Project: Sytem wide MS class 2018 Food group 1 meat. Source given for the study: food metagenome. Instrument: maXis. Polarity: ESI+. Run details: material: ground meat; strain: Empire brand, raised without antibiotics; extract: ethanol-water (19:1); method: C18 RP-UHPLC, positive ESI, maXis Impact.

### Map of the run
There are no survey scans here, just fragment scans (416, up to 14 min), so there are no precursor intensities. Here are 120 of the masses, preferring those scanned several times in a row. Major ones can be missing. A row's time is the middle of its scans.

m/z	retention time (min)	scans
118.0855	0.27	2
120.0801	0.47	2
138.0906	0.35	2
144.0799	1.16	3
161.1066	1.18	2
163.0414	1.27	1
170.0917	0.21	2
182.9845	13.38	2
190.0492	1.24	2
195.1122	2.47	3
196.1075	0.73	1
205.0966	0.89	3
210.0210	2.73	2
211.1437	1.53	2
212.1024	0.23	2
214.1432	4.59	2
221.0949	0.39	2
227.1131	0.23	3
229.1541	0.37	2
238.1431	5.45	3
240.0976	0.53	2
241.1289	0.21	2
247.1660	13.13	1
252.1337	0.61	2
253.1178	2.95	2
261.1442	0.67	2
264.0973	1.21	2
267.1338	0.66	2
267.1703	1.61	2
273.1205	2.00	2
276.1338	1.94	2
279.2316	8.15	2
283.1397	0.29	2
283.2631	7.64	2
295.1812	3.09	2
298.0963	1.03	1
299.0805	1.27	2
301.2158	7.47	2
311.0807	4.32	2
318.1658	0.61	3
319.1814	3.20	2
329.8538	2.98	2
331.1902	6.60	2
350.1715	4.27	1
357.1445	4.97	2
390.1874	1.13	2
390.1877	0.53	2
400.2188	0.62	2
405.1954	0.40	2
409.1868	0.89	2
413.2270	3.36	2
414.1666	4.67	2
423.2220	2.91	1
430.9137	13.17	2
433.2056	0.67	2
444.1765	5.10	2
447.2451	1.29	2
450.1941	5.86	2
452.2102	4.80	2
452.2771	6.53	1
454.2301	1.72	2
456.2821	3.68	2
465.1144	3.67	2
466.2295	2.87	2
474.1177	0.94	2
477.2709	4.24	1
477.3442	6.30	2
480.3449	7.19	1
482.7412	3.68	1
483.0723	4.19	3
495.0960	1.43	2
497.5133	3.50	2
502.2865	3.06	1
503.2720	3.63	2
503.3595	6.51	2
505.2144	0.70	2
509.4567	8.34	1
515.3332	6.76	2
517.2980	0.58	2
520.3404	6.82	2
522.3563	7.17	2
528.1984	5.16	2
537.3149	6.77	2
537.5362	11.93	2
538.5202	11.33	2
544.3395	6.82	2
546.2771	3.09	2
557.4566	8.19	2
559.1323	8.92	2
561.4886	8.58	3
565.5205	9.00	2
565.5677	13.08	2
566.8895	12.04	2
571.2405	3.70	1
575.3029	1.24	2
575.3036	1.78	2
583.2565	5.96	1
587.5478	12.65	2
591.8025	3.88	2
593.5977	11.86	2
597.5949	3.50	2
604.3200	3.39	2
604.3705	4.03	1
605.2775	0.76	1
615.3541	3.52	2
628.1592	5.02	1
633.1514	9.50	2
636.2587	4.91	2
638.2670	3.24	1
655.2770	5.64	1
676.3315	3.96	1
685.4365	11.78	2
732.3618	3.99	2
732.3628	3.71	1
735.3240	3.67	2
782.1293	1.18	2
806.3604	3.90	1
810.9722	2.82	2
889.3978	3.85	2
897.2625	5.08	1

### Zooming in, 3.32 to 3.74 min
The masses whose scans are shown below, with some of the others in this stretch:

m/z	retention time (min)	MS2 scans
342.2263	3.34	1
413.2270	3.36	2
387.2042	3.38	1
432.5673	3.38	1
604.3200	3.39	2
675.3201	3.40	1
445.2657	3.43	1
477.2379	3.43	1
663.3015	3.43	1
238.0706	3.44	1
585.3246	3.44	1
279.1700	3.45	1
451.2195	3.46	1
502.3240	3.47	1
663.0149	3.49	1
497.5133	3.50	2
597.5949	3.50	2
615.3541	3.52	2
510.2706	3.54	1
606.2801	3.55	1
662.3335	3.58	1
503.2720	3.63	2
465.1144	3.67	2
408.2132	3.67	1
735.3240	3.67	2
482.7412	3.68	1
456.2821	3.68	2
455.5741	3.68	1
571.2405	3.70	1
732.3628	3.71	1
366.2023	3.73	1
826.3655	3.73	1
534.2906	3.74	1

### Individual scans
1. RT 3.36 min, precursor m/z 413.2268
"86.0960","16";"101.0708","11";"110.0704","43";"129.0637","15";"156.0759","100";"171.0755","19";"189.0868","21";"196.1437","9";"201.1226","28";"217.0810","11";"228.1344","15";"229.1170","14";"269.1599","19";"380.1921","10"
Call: Small ions: 101.0708 C4H9N2O+, 86.0960 C5H12N+. Tentative formulas, best first: C19H30N6NaO3+, score 0.28; C20H33N2O7+, score 0.10. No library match.

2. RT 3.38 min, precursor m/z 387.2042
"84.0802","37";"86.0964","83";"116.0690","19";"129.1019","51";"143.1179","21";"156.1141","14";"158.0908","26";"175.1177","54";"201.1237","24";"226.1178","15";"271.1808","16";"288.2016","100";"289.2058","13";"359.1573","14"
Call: Small ions: 116.0690 C5H10NO2+, 86.0964 C5H12N+, 84.0802 C5H10N+. Formula: undetermined. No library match.

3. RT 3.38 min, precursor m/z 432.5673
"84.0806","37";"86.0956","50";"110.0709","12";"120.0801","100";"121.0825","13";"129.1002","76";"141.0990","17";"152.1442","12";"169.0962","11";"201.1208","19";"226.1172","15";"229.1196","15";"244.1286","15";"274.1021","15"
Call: Small ions: 152.1442 C10H18N+, 86.0956 C5H12N+, 84.0806 C5H10N+. Formula: undetermined. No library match.

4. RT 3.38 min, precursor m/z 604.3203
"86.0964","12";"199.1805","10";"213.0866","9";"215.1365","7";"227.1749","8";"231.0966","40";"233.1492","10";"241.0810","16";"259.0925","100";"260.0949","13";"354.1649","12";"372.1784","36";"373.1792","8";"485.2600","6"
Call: Likely formula C26H45N5O11 ([M+H]+, ion C26H46N5O11+).
Assigned peaks:
- 86.0964 = C5H12N+
- 199.1805 = C11H23N2O+
- 213.0866 = C9H13N2O4+
- 227.1749 = C12H23N2O2+
- 231.0966 = C9H15N2O5+
- 233.1492 = C10H21N2O4+
- 241.0810 = C10H13N2O5+
- 354.1649 = C16H24N3O6+
- 372.1784 = C16H26N3O7+
- 485.2600 = C22H37N4O8+

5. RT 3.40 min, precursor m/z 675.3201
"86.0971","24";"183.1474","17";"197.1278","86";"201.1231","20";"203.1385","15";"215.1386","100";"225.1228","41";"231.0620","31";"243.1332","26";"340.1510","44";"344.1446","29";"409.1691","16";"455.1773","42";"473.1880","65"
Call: Likely formula C28H46N6O13 ([M+H]+, ion C28H47N6O13+).
Assigned peaks:
- 86.0971 = C5H12N+
- 183.1474 = C10H19N2O+
- 197.1278 = C10H17N2O2+
- 201.1231 = C9H17N2O3+
- 203.1385 = C9H19N2O3+
- 215.1386 = C10H19N2O3+
- 225.1228 = C11H17N2O3+
- 473.1880 = C19H29N4O10+

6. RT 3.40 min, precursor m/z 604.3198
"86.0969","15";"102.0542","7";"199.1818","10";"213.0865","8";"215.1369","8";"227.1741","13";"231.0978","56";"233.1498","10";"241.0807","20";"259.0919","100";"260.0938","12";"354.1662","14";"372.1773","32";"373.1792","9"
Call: Likely formula C26H45N5O11 ([M+H]+, ion C26H46N5O11+).
Assigned peaks:
- 86.0969 = C5H12N+
- 102.0542 = C4H8NO2+
- 213.0865 = C9H13N2O4+
- 215.1369 = C10H19N2O3+
- 227.1741 = C12H23N2O2+
- 231.0978 = C9H15N2O5+
- 233.1498 = C10H21N2O4+
- 241.0807 = C10H13N2O5+
- 259.0919 = C10H15N2O6+
- 354.1662 = C16H24N3O6+
- 372.1773 = C16H26N3O7+

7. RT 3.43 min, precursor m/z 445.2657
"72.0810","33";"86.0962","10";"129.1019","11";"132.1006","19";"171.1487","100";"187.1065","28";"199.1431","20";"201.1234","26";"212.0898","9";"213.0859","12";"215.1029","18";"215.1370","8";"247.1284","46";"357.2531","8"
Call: Likely formula C20H36N4O7 ([M+H]+, ion C20H37N4O7+).
Assigned peaks:
- 72.0810 = C4H10N+
- 86.0962 = C5H12N+
- 129.1019 = C6H13N2O+
- 132.1006 = C6H14NO2+
- 171.1487 = C9H19N2O+
- 187.1065 = C8H15N2O3+
- 199.1431 = C10H19N2O2+
- 201.1234 = C9H17N2O3+
- 212.0898 = C10H14NO4+
- 213.0859 = C9H13N2O4+
- 215.1029 = C9H15N2O4+
- 215.1370 = C10H19N2O3+
- 247.1284 = C10H19N2O5+
Ranked candidates for C20H36N4O7 [M+H]+:
- CC(C)CC(NC(=O)C(CC(=O)O)NC(=O)C(NC(=O)C(N)C(C)C)C(C)C)C(=O)O (in silico), p=0.16
- CCC(C)C(NC(=O)C(CC(=O)O)NC(=O)C(NC(=O)C(N)C(C)C)C(C)C)C(=O)O (in silico), p=0.05
- something else, p=0.79

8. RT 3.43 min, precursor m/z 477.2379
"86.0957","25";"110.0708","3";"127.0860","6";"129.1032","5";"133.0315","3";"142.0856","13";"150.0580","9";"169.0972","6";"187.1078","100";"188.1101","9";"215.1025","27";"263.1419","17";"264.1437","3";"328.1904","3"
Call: Likely formula C20H36N4O7S ([M+H]+, ion C20H37N4O7S+).
Assigned peaks:
- 86.0957 = C5H12N+
- 127.0860 = C6H11N2O+
- 129.1032 = C6H13N2O+
- 142.0856 = C7H12NO2+
- 150.0580 = C5H12NO2S+
- 169.0972 = C8H13N2O2+
- 187.1078 = C8H15N2O3+
- 215.1025 = C9H15N2O4+
Ranked candidates for C20H36N4O7S [M+H]+:
- CSCCC(NC(=O)C(CC(C)C)NC(=O)C(NC(=O)C(N)CC(=O)O)C(C)C)C(=O)O (in silico), p=0.06
- CCC(C)C(NC(=O)C(NC(=O)C(N)CC(=O)O)C(C)C)C(=O)NC(CCSC)C(=O)O (in silico), p=0.04
- something else, p=0.90

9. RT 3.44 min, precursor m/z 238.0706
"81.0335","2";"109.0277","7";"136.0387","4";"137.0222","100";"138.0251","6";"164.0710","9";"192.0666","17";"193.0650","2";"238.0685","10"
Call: Likely formula C11H11NO5 ([M+H]+, ion C11H12NO5+).
Assigned peaks:
- 109.0277 = C6H5O2+
- 136.0387 = C7H6NO2+
- 137.0222 = C7H5O3+
- 164.0710 = C9H10NO2+ (C2H2O3 lost)
- 192.0666 = C10H10NO3+ (CH2O2 lost)
- 238.0685 = precursor
Ranked candidates for C11H11NO5 [M+H]+:
- CC1OC(c2cccc(O)c2O)=NC1C(=O)O, p=0.19
- something else, p=0.81

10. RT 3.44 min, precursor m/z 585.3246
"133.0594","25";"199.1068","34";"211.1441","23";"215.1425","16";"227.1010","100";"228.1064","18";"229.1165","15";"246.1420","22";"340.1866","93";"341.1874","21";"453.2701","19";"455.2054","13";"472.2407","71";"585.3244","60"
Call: Likely formula C26H44N6O9 ([M+H]+, ion C26H45N6O9+).
Assigned peaks:
- 133.0594 = C4H9N2O3+
- 199.1068 = C9H15N2O3+
- 211.1441 = C11H19N2O2+
- 215.1425 = C15H19O+
- 340.1866 = C16H26N3O5+
- 453.2701 = C22H37N4O6+
- 585.3244 = precursor
Ranked candidates for C26H44N6O9 [M+H]+:
- CCC(C)C(N)C(=O)N1CCCC1C(=O)NC(CCC(=O)O)C(=O)NC(C(=O)NC(CC(N)=O)C(=O)O)C(C)CC (in silico), p=0.11
- CCC(C)C(N)C(=O)N1CCCC1C(=O)NC(CCC(=O)O)C(=O)NC(CC(C)C)C(=O)NC(CC(N)=O)C(=O)O (in silico), p=0.04
- something else, p=0.85

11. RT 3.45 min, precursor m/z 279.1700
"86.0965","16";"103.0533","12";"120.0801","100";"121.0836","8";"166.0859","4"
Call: Tentatively H-Phe-Leu-OH, CC(C)CC(NC(=O)C(N)Cc1ccccc1)C(=O)O or a related isomer (C15H22N2O3, [M+H]+).
Assigned peaks:
- 86.0965 = C5H12N+
- 103.0533 = C8H7+
- 120.0801 = C8H10N+

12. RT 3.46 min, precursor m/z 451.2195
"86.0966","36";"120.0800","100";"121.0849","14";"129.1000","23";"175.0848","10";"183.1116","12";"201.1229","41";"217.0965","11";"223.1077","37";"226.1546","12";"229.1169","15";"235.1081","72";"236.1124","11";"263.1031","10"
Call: Small ions: 86.0966 C5H12N+. Formula: undetermined. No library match. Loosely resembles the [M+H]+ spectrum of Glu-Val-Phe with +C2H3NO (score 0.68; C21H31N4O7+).

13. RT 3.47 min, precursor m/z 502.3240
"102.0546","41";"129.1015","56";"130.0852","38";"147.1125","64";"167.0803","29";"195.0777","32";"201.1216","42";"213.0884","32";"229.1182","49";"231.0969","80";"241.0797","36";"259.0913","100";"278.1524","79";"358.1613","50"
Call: Likely formula C23H43N5O7 ([M+H]+, ion C23H44N5O7+). This scan alone may not settle the call.
Assigned peaks:
- 102.0546 = C4H8NO2+
- 129.1015 = C6H13N2O+
- 130.0852 = C6H12NO2+
- 147.1125 = C6H15N2O2+
- 167.0803 = C8H11N2O2+
- 201.1216 = C9H17N2O3+
- 229.1182 = C10H17N2O4+
- 231.0969 = C9H15N2O5+
- 241.0797 = C10H13N2O5+
- 259.0913 = C10H15N2O6+
- 358.1613 = C15H24N3O7+

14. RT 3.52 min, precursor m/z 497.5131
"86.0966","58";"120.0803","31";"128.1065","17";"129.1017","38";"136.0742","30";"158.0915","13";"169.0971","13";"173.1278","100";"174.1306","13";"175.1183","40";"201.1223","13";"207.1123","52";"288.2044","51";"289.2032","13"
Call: Small ions: 86.0966 C5H12N+. Formula: undetermined. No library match.

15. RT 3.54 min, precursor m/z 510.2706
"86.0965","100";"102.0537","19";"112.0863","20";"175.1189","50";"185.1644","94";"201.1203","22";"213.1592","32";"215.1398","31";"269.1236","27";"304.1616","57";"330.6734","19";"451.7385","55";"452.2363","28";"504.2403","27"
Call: Small ions: 102.0537 C4H8NO2+, 86.0965 C5H12N+. Formula: undetermined. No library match.

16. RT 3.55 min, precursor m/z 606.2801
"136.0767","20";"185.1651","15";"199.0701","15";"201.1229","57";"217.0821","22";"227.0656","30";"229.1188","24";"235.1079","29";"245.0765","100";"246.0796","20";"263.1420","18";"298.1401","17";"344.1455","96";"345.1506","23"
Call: Formula: undetermined. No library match.

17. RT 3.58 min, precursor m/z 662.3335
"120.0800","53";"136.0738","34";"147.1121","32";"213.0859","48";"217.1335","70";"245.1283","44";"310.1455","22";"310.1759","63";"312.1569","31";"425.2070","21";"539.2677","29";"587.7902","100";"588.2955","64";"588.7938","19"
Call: Formula: undetermined. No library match.

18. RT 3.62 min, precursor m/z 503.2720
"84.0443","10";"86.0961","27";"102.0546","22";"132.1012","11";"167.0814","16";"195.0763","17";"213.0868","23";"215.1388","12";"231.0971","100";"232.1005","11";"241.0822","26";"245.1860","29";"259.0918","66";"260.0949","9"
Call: Likely formula C22H38N4O9 ([M+H]+, ion C22H39N4O9+).
Assigned peaks:
- 84.0443 = C4H6NO+
- 86.0961 = C5H12N+
- 102.0546 = C4H8NO2+
- 132.1012 = C6H14NO2+
- 167.0814 = C8H11N2O2+
- 195.0763 = C9H11N2O3+
- 213.0868 = C9H13N2O4+
- 215.1388 = C10H19N2O3+
- 231.0971 = C9H15N2O5+
- 245.1860 = C12H25N2O3+
- 259.0918 = C10H15N2O6+

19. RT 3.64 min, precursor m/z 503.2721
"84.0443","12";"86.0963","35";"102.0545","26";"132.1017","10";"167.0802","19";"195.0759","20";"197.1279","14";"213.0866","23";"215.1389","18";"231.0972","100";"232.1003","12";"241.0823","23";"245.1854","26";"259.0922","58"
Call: Likely formula C22H38N4O9 ([M+H]+, ion C22H39N4O9+).
Assigned peaks:
- 84.0443 = C4H6NO+
- 86.0963 = C5H12N+
- 102.0545 = C4H8NO2+
- 132.1017 = C6H14NO2+
- 167.0802 = C8H11N2O2+
- 195.0759 = C9H11N2O3+
- 197.1279 = C10H17N2O2+
- 213.0866 = C9H13N2O4+
- 215.1389 = C10H19N2O3+
- 231.0972 = C9H15N2O5+
- 245.1854 = C12H25N2O3+
- 259.0922 = C10H15N2O6+

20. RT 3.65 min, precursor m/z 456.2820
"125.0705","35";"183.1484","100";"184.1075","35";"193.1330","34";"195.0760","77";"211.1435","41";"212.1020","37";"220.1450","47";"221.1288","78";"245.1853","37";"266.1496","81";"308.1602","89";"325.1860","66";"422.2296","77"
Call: Likely formula C21H37N5O6 ([M+H]+, ion C21H38N5O6+). This scan alone may not settle the call.
Assigned peaks:
- 125.0705 = C6H9N2O+
- 183.1484 = C10H19N2O+
- 184.1075 = C8H14N3O2+
- 193.1330 = C11H17N2O+
- 195.0760 = C9H11N2O3+
- 211.1435 = C11H19N2O2+
- 212.1020 = C9H14N3O3+
- 221.1288 = C12H17N2O2+
- 245.1853 = C12H25N2O3+
- 266.1496 = C13H20N3O3+
Ranked candidates for C21H37N5O6 [M+H]+:
- CC(C)CC(NC(=O)C(N)CC(N)=O)C(=O)NC(CC(C)C)C(=O)N1CCCC1C(=O)O (in silico), p=0.05
- CCC(C)C(NC(=O)C(N)CC(N)=O)C(=O)NC(CC(C)C)C(=O)N1CCCC1C(=O)O (in silico), p=0.04
- CCC(C)C(NC(=O)C(CC(C)C)NC(=O)C(N)CC(N)=O)C(=O)N1CCCC1C(=O)O (in silico), p=0.03
- something else, p=0.88

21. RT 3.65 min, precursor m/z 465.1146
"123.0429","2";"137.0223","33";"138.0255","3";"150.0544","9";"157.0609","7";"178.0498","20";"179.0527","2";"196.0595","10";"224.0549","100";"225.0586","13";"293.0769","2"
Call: Tentatively 2,3-dihydroxy-N-benzoylserine dimer, O=C(NC(COC(=O)C(CO)NC(=O)c1cccc(O)c1O)C(=O)O)c1cccc(O)c1O (C20H20N2O11, [M+H]+).
Assigned peaks:
- 137.0223 = C7H5O3+
- 150.0544 = C8H8NO2+
- 157.0609 = C6H9N2O3+
- 178.0498 = C9H8NO3+
- 196.0595 = C9H10NO4+
- 224.0549 = C10H10NO5+
Ranked candidates for C20H20N2O11 [M+H]+:
- 2,3-dihydroxy-N-benzoylserine dimer, O=C(NC(COC(=O)C(CO)NC(=O)c1cccc(O)c1O)C(=O)O)c1cccc(O)c1O, p=0.57
- something else, p=0.43

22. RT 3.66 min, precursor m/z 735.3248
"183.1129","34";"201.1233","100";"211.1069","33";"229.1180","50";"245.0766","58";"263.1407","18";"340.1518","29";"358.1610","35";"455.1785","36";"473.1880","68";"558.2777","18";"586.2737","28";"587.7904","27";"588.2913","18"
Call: Likely formula C30H50N6O13S ([M+H]+, ion C30H51N6O13S+).
Assigned peaks:
- 183.1129 = C9H15N2O2+
- 201.1233 = C9H17N2O3+
- 211.1069 = C10H15N2O3+

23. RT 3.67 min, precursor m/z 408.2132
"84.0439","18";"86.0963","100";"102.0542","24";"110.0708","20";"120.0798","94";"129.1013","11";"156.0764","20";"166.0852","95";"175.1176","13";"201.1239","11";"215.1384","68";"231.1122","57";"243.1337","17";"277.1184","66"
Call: Likely formula C20H29N3O6 ([M+H]+, ion C20H30N3O6+).
Assigned peaks:
- 84.0439 = C4H6NO+
- 86.0963 = C5H12N+
- 102.0542 = C4H8NO2+
- 110.0708 = C5H8N3+
- 120.0798 = C8H10N+
- 129.1013 = C6H13N2O+
- 156.0764 = C6H10N3O2+
- 166.0852 = C9H12NO2+
- 201.1239 = C9H17N2O3+
- 215.1384 = C10H19N2O3+
- 231.1122 = C13H15N2O2+
- 243.1337 = C11H19N2O4+
Ranked candidates for C20H29N3O6 [M+H]+:
- Ile-Glu-Phe, CCC(C)C(N)C(=O)NC(CCC(=O)O)C(=O)NC(Cc1ccccc1)C(=O)O, p=0.17
- Leu-Glu-Phe, CC(C)CC(N)C(=O)NC(CCC(=O)O)C(=O)NC(Cc1ccccc1)C(=O)O, p=0.13
- something else, p=0.70

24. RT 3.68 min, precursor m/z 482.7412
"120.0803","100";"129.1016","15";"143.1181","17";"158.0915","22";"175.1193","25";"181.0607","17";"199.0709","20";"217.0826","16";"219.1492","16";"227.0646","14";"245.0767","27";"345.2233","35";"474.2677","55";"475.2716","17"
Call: Formula: undetermined. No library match.

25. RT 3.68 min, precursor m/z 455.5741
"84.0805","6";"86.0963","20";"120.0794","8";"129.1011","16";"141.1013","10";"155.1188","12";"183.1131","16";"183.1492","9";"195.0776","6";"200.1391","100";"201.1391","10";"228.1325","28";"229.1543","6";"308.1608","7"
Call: Small ions: 155.1188 C8H15N2O+, 86.0963 C5H12N+, 84.0805 C5H10N+. Formula: undetermined. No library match.

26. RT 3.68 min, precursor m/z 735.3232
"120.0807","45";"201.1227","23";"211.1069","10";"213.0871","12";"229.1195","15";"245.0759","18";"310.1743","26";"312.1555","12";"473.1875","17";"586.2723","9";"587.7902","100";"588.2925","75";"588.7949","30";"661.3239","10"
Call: Likely formula C30H50N6O13S ([M+H]+, ion C30H51N6O13S+). This scan alone may not settle the call.
Assigned peaks:
- 120.0807 = C8H10N+
- 201.1227 = C9H17N2O3+
- 211.1069 = C10H15N2O3+
- 310.1743 = C15H24N3O4+

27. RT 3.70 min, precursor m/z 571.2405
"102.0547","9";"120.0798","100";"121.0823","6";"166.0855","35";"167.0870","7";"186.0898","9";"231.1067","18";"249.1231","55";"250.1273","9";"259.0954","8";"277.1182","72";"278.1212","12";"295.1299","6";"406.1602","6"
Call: Likely formula C28H34N4O9 ([M+H]+, ion C28H35N4O9+).
Assigned peaks:
- 102.0547 = C4H8NO2+
- 120.0798 = C8H10N+
- 166.0855 = C9H12NO2+
- 186.0898 = C12H12NO+
- 231.1067 = C8H15N4O4+
- 249.1231 = C13H17N2O3+
Ranked candidates for C28H34N4O9 [M+H]+:
- NC(Cc1ccccc1)C(=O)NC(CCC(=O)O)C(=O)NC(CCC(=O)O)C(=O)NC(Cc1ccccc1)C(=O)O (in silico), p=0.15
- something else, p=0.85

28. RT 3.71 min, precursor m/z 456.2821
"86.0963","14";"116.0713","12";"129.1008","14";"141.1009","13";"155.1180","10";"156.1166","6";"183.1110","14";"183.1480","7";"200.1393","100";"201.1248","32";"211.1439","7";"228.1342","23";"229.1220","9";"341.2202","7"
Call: Likely formula C21H37N5O6 ([M+H]+, ion C21H38N5O6+).
Assigned peaks:
- 86.0963 = C5H12N+
- 116.0713 = C5H10NO2+
- 129.1008 = C6H13N2O+
- 141.1009 = C7H13N2O+
- 155.1180 = C8H15N2O+
- 183.1110 = C9H15N2O2+
- 183.1480 = C10H19N2O+
- 200.1393 = C9H18N3O2+
- 211.1439 = C11H19N2O2+
- 228.1342 = C10H18N3O3+
- 229.1220 = C15H17O2+
Ranked candidates for C21H37N5O6 [M+H]+:
- CC(C)CC(NC(=O)C(N)CC(N)=O)C(=O)NC(CC(C)C)C(=O)N1CCCC1C(=O)O (in silico), p=0.05
- CCC(C)C(NC(=O)C(N)CC(N)=O)C(=O)NC(CC(C)C)C(=O)N1CCCC1C(=O)O (in silico), p=0.04
- CCC(C)C(NC(=O)C(CC(C)C)NC(=O)C(N)CC(N)=O)C(=O)N1CCCC1C(=O)O (in silico), p=0.03
- something else, p=0.88

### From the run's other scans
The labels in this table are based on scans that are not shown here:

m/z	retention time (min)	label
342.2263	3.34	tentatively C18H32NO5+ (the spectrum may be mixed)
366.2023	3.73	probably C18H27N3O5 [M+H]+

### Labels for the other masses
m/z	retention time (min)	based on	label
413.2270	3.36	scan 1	unassigned
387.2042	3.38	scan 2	unassigned
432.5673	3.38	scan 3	unassigned
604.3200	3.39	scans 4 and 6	probably C26H45N5O11 [M+H]+
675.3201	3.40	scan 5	probably C28H46N6O13 [M+H]+
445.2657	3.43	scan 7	probably C20H36N4O7 [M+H]+
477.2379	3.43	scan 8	probably C20H36N4O7S [M+H]+
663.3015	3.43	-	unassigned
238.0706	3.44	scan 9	probably C11H11NO5 [M+H]+
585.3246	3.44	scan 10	probably C26H44N6O9 [M+H]+
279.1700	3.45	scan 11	tentatively H-Phe-Leu-OH or an isomer, C15H22N2O3 [M+H]+
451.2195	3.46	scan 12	unassigned
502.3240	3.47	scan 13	probably C23H43N5O7 [M+H]+
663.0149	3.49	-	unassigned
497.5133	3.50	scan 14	unassigned
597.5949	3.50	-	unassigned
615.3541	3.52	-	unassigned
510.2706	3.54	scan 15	unassigned
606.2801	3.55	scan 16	unassigned
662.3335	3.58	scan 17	unassigned
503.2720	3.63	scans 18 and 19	probably C22H38N4O9 [M+H]+
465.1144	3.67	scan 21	tentatively 2,3-dihydroxy-N-benzoylserine dimer, C20H20N2O11 [M+H]+
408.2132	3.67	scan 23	probably C20H29N3O6 [M+H]+
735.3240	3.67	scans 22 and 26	probably C30H50N6O13S [M+H]+
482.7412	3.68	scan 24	unassigned
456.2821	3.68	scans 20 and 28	probably C21H37N5O6 [M+H]+
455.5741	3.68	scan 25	unassigned
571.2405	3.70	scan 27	probably C28H34N4O9 [M+H]+
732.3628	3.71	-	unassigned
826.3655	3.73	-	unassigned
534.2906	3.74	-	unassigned